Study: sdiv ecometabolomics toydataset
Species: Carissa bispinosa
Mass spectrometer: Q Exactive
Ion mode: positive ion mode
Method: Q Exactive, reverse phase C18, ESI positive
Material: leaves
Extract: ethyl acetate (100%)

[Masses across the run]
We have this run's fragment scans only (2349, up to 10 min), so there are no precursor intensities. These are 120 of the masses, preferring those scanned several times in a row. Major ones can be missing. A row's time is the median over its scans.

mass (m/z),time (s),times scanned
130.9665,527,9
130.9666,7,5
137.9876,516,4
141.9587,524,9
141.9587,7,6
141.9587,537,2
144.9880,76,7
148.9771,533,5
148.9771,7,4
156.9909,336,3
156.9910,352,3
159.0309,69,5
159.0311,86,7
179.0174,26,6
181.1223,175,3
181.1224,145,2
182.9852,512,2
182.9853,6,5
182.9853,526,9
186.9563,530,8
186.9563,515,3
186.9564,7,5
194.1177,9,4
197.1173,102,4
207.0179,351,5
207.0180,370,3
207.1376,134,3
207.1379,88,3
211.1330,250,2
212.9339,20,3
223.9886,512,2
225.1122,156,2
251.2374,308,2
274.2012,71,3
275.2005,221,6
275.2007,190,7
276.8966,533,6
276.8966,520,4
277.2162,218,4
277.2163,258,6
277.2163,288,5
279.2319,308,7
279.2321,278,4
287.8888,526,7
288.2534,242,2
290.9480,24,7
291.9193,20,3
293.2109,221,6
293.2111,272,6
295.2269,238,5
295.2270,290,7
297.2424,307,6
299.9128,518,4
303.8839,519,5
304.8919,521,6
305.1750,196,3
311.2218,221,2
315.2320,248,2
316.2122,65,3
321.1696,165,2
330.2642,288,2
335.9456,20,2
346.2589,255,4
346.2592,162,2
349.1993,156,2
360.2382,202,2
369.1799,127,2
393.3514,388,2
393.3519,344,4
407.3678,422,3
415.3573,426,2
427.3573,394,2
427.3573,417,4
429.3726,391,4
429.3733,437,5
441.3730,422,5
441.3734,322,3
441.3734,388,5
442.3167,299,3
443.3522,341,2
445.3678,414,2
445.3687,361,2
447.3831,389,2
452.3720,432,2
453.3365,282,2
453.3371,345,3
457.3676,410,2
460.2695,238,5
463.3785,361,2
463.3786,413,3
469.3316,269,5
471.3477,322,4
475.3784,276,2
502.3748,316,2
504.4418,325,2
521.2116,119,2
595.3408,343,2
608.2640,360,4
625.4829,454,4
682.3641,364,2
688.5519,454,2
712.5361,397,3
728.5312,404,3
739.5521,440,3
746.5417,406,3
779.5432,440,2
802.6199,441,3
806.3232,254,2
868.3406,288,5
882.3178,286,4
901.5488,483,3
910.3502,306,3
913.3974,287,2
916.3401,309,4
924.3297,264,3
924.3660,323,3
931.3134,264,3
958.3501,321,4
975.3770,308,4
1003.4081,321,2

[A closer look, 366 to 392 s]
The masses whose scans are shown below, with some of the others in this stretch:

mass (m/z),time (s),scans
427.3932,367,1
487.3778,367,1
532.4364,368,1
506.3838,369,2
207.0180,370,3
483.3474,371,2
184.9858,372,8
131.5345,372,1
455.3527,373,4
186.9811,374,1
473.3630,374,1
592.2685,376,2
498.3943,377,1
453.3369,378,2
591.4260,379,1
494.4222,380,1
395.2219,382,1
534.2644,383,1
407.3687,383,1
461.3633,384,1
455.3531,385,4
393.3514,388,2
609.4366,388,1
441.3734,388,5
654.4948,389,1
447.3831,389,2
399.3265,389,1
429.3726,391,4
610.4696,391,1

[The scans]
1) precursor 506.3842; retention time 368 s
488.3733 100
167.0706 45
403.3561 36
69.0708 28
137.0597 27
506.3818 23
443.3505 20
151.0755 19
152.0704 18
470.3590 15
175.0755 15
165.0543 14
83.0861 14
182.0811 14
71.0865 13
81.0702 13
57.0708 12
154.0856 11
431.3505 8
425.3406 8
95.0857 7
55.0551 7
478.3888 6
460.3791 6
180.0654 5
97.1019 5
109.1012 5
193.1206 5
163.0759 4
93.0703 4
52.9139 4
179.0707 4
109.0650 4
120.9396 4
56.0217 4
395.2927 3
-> C30H52NO5+; most likely C30H51NO5 as [M+H]+. No structure assigned.
Peak formulas, by exact mass: 506.3818 precursor; 488.3733 C30H50NO4+ loss of H2O; 478.3888 C29H52NO4+ loss of CO; 460.3791 C29H50NO3+ loss of CH2O2; 182.0811 C9H12NO3+; 180.0654 C9H10NO3+; 175.0755 C11H11O2+; 167.0706 C9H11O3+; 165.0543 C9H9O3+; 163.0759 C10H11O2+; 152.0704 C8H10NO2+; 151.0755 C9H11O2+; 137.0597 C8H9O2+; 109.1012 C8H13+; 97.1019 C7H13+; 95.0857 C7H11+; 93.0703 C7H9+; 83.0861 C6H11+; 81.0702 C6H9+; 71.0865 C5H11+; 69.0708 C5H9+; 57.0708 C4H9+; 55.0551 C4H7+

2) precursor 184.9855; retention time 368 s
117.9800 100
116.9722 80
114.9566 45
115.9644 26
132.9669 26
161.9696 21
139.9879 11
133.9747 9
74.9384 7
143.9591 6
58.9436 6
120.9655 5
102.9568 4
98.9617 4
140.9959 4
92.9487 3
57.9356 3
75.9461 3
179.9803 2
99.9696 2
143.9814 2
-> Likely inorganic or metal-containing ion.

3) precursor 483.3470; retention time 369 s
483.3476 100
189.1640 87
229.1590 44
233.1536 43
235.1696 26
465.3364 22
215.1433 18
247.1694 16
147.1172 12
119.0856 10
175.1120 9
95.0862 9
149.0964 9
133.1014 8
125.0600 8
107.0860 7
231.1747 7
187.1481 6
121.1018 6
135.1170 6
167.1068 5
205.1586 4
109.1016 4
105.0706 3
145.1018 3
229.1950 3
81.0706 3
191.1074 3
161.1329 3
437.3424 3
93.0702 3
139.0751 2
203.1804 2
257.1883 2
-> Best ion formula, uncertain: C31H47O4+. This ion alone may not settle the call.
Peak formulas, by exact mass: 483.3476 precursor; 465.3364 C31H45O3+ loss of H2O; 247.1694 C16H23O2+; 235.1696 C15H23O2+; 233.1536 C15H21O2+; 231.1747 C16H23O+; 229.1590 C16H21O+; 215.1433 C15H19O+; 205.1586 C14H21O+; 189.1640 C14H21+; 187.1481 C14H19+; 175.1120 C12H15O+; 167.1068 C10H15O2+; 149.0964 C10H13O+; 147.1172 C11H15+; 135.1170 C10H15+; 133.1014 C10H13+; 125.0600 C7H9O2+; 121.1018 C9H13+; 119.0856 C9H11+; 109.1016 C8H13+; 107.0860 C8H11+; 95.0862 C7H11+

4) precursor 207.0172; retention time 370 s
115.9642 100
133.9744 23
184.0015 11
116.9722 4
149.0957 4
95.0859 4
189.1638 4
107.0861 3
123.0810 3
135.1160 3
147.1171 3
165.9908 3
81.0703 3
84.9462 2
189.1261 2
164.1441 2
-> Likely inorganic or metal-containing ion.

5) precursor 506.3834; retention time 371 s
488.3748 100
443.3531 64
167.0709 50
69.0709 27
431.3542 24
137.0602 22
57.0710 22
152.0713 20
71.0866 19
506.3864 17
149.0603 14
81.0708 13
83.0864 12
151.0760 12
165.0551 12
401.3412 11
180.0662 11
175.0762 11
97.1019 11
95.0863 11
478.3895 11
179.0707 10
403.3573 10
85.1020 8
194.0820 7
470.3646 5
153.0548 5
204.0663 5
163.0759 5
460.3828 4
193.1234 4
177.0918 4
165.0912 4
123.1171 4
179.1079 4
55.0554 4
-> C30H52NO5+; most likely C30H51NO5 as [M+H]+. No structure assigned.
Peak formulas, by exact mass: 506.3864 precursor; 488.3748 C30H50NO4+ loss of H2O; 478.3895 C29H52NO4+ loss of CO; 470.3646 C30H48NO3+ loss of 2 H2O; 443.3531 C29H47O3+ loss of CH5NO2; 431.3542 C28H47O3+ loss of C2H5NO2; 403.3573 C27H47O2+; 401.3412 C27H45O2+; 204.0663 C11H10NO3+; 194.0820 C10H12NO3+; 193.1234 C12H17O2+; 180.0662 C9H10NO3+; 179.0707 C10H11O3+; 177.0918 C11H13O2+; 175.0762 C11H11O2+; 167.0709 C9H11O3+; 165.0912 C10H13O2+; 165.0551 C9H9O3+; 163.0759 C10H11O2+; 153.0548 C8H9O3+; 152.0713 C8H10NO2+; 151.0760 C9H11O2+; 149.0603 C9H9O2+; 137.0602 C8H9O2+; 97.1019 C7H13+; 95.0863 C7H11+; 85.1020 C6H13+; 83.0864 C6H11+; 81.0708 C6H9+; 71.0866 C5H11+; 69.0709 C5H9+; 57.0710 C4H9+

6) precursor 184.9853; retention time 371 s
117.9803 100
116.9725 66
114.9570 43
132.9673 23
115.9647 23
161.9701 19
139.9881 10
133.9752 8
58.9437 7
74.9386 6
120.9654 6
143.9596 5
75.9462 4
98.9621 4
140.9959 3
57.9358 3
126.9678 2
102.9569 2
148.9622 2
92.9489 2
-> Likely inorganic or metal-containing ion.

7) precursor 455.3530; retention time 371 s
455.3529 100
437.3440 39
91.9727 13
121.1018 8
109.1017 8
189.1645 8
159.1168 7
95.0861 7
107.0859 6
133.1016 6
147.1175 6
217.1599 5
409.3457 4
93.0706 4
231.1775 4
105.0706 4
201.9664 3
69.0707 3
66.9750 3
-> C30H47O3+; most likely C30H46O3 as [M+H]+. No structure assigned.
Peak formulas, by exact mass: 455.3529 precursor; 437.3440 C30H45O2+ loss of H2O; 217.1599 C15H21O+; 189.1645 C14H21+; 159.1168 C12H15+; 147.1175 C11H15+; 133.1016 C10H13+; 121.1018 C9H13+; 109.1017 C8H13+; 107.0859 C8H11+; 105.0706 C8H9+; 95.0861 C7H11+; 93.0706 C7H9+; 69.0707 C5H9+
Possible structures for C30H46O3 [M+H]+ (probability): glycyrrhetaldehyde, CC1(C=O)CCC2(C)CCC3(C)C(=CC(=O)C4C5(C)CCC(O)C(C)(C)C5CCC43C)C2C1, p=7%; CC1(C)CCC2(C=O)CCC3(C)C(C(=O)CC4C5(C)CCC(=O)C(C)(C)C5CCC43C)C2C1, p=5%; CC(C)C1=C2C3CCC4C5(C)CCC(O)C(C)(C)C5CCC4(C)C3(C)CCC2(C=O)CC1=O, p=4%; Elemonic acid, CC(C)=CCCC(C(=O)O)C1CCC2(C)C3=C(CCC12C)C1(C)CCC(=O)C(C)(C)C1CC3, p=4%; none of these, p=80%

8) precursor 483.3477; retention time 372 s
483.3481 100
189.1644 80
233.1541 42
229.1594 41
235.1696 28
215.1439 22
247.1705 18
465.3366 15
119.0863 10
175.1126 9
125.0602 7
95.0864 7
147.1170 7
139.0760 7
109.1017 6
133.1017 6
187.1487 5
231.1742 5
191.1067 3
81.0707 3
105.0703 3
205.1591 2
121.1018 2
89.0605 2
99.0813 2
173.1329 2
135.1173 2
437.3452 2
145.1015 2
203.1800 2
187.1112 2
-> Level 4: C31H47O4+.
Peak formulas, by exact mass: 483.3481 precursor; 465.3366 C31H45O3+ loss of H2O; 247.1705 C16H23O2+; 235.1696 C15H23O2+; 233.1541 C15H21O2+; 231.1742 C16H23O+; 229.1594 C16H21O+; 215.1439 C15H19O+; 189.1644 C14H21+; 187.1487 C14H19+; 175.1126 C12H15O+; 147.1170 C11H15+; 139.0760 C8H11O2+; 133.1017 C10H13+; 125.0602 C7H9O2+; 119.0863 C9H11+; 109.1017 C8H13+; 95.0864 C7H11+

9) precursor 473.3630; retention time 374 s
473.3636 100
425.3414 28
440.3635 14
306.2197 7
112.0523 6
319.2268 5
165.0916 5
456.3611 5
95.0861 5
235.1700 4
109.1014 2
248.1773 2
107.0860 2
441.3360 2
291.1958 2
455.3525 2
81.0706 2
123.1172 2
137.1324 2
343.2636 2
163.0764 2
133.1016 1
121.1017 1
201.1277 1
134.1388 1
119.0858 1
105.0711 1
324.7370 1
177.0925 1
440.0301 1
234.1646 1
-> C30H49O4+; most likely C30H48O4 as [M+H]+. No structure assigned.
Peak formulas, by exact mass: 473.3636 precursor; 456.3611 C30H48O3+•; 455.3525 C30H47O3+ loss of H2O; 441.3360 C29H45O3+ loss of CH4O; 425.3414 C29H45O2+ loss of CH4O2; 343.2636 C23H35O2+; 319.2268 C20H31O3+; 306.2197 C19H30O3+•; 291.1958 C18H27O3+; 235.1700 C15H23O2+; 201.1277 C14H17O+; 177.0925 C11H13O2+; 165.0916 C10H13O2+; 163.0764 C10H11O2+; 137.1324 C10H17+; 133.1016 C10H13+; 123.1172 C9H15+; 121.1017 C9H13+; 119.0858 C9H11+; 109.1014 C8H13+; 107.0860 C8H11+; 105.0711 C8H9+; 95.0861 C7H11+; 81.0706 C6H9+

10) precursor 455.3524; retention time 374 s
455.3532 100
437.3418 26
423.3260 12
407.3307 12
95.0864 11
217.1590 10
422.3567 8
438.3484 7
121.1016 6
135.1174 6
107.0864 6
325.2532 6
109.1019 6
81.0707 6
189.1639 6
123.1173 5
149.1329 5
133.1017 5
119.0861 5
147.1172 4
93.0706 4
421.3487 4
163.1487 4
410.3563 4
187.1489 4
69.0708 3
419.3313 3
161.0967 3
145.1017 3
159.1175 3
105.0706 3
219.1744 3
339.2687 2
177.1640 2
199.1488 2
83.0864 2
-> C30H47O3+; most likely C30H46O3 as [M+H]+. No structure assigned. Likely class: Prenol lipids.
Peak formulas, by exact mass: 455.3532 precursor; 437.3418 C30H45O2+ loss of H2O; 423.3260 C29H43O2+ loss of CH4O; 419.3313 C30H43O+ loss of 2 H2O; 410.3563 C29H46O+•; 407.3307 C29H43O+ loss of CH4O2; 339.2687 C24H35O+; 325.2532 C23H33O+; 219.1744 C15H23O+; 217.1590 C15H21O+; 199.1488 C15H19+; 189.1639 C14H21+; 187.1489 C14H19+; 177.1640 C13H21+; 163.1487 C12H19+; 161.0967 C11H13O+; 159.1175 C12H15+; 149.1329 C11H17+; 147.1172 C11H15+; 145.1017 C11H13+; 135.1174 C10H15+; 133.1017 C10H13+; 123.1173 C9H15+; 121.1016 C9H13+; 119.0861 C9H11+; 109.1019 C8H13+; 107.0864 C8H11+; 105.0706 C8H9+; 95.0864 C7H11+; 93.0706 C7H9+; 83.0864 C6H11+; 81.0707 C6H9+; 69.0708 C5H9+

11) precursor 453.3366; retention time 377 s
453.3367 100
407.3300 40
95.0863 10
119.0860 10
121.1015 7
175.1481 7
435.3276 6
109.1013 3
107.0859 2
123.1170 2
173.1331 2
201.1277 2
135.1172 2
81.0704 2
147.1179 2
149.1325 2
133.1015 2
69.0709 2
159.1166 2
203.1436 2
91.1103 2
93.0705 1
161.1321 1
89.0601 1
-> The ion is C30H45O3+.

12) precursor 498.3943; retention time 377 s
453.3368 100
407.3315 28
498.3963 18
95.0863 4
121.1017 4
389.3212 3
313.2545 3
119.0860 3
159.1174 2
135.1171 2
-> The ion is C32H52NO3+.
Peak formulas, by exact mass: 498.3963 precursor; 453.3368 C30H45O3+ loss of C2H7N; 407.3315 C29H43O+ loss of C3H9NO2; 121.1017 C9H13+; 95.0863 C7H11+

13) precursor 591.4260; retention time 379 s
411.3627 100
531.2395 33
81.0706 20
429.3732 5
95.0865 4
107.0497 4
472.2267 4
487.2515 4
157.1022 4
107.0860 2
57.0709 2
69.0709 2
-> [M+H]+ of C35H58O7; a weak lead is CCC(CCC(C)C1CCC2C3C(=O)C=C4CC(OC5OC(CO)C(O)C(O)C5O)CCC4(C)C3CCC12C)C(C)C or something close to it.
Peak formulas, by exact mass: 429.3732 C29H49O2+; 411.3627 C29H47O+; 107.0497 C7H7O+; 95.0865 C7H11+; 81.0706 C6H9+

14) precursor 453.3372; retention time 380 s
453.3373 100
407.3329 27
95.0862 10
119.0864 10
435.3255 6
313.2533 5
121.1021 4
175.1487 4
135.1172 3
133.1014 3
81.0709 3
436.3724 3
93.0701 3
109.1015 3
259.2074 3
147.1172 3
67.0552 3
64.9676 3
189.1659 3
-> The ion is C30H45O3+.
Peak formulas, by exact mass: 453.3373 precursor; 435.3255 C30H43O2+ loss of H2O; 407.3329 C29H43O+ loss of CH2O2; 313.2533 C22H33O+; 259.2074 C18H27O+; 175.1487 C13H19+; 147.1172 C11H15+; 135.1172 C10H15+; 133.1014 C10H13+; 121.1021 C9H13+; 119.0864 C9H11+; 109.1015 C8H13+; 95.0862 C7H11+; 93.0701 C7H9+; 81.0709 C6H9+; 67.0552 C5H7+

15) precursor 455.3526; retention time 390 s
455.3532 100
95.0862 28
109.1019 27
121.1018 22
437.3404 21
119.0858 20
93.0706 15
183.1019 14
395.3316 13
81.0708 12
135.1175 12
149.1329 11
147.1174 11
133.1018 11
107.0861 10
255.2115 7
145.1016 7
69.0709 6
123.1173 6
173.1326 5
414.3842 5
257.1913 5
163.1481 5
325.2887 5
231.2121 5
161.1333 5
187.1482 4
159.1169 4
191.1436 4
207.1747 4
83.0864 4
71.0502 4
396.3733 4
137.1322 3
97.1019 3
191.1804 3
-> C30H47O3+; most likely C30H46O3 as [M+H]+. No structure assigned.
Peak formulas, by exact mass: 455.3532 precursor; 395.3316 C28H43O+ loss of C2H4O2; 325.2887 C24H37+; 257.1913 C18H25O+; 255.2115 C19H27+; 231.2121 C17H27+; 207.1747 C14H23O+; 191.1804 C14H23+; 191.1436 C13H19O+; 187.1482 C14H19+; 183.1019 C10H15O3+; 173.1326 C13H17+; 163.1481 C12H19+; 161.1333 C12H17+; 159.1169 C12H15+; 149.1329 C11H17+; 147.1174 C11H15+; 145.1016 C11H13+; 137.1322 C10H17+; 135.1175 C10H15+; 133.1018 C10H13+; 123.1173 C9H15+; 121.1018 C9H13+; 119.0858 C9H11+; 109.1019 C8H13+; 107.0861 C8H11+; 97.1019 C7H13+; 95.0862 C7H11+; 93.0706 C7H9+; 83.0864 C6H11+; 81.0708 C6H9+; 71.0502 C4H7O+; 69.0709 C5H9+

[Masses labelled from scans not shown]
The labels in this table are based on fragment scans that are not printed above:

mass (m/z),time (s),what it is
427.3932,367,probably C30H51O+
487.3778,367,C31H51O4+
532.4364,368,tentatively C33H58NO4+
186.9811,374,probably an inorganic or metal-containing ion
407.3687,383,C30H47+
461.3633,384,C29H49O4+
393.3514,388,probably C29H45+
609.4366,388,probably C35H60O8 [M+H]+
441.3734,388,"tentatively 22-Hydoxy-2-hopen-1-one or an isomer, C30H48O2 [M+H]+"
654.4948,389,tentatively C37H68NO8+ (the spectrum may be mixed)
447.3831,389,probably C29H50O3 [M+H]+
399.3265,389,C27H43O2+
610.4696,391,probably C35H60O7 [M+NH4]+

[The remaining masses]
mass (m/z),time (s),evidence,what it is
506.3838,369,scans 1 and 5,probably C30H51NO5 [M+H]+
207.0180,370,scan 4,probably an inorganic or metal-containing ion
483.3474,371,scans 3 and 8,tentatively C31H47O4+
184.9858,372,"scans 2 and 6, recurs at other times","probably an inorganic or metal-containing ion (perhaps background, or a peak's tail)"
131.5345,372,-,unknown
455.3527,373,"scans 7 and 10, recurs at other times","probably C30H46O3 [M+H]+ (perhaps background, or a peak's tail)"
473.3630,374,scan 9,probably C30H48O4 [M+H]+
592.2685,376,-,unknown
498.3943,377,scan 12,C32H52NO3+
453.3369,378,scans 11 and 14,probably C30H45O3+
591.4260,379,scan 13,"tentatively CCC(CCC(C)C1CCC2C3C(=O)C=C4CC(OC5OC(CO)C(O)C(O)C5O)CCC4(C)C3CCC12C)C(C)C or an isomer, C35H58O7 [M+H]+"
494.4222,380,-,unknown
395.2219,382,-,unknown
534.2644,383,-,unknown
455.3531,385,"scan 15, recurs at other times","probably C30H46O3 [M+H]+ (perhaps background, or a peak's tail)"
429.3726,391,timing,probably [M+H-H2O]+ of the molecule that gives 447.3831 (C29H50O3)

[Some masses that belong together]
- At 389 s, 2 masses probably come from one molecule, C29H50O3: 447.3831 [M+H]+ and 429.3726 [M+H-H2O]+.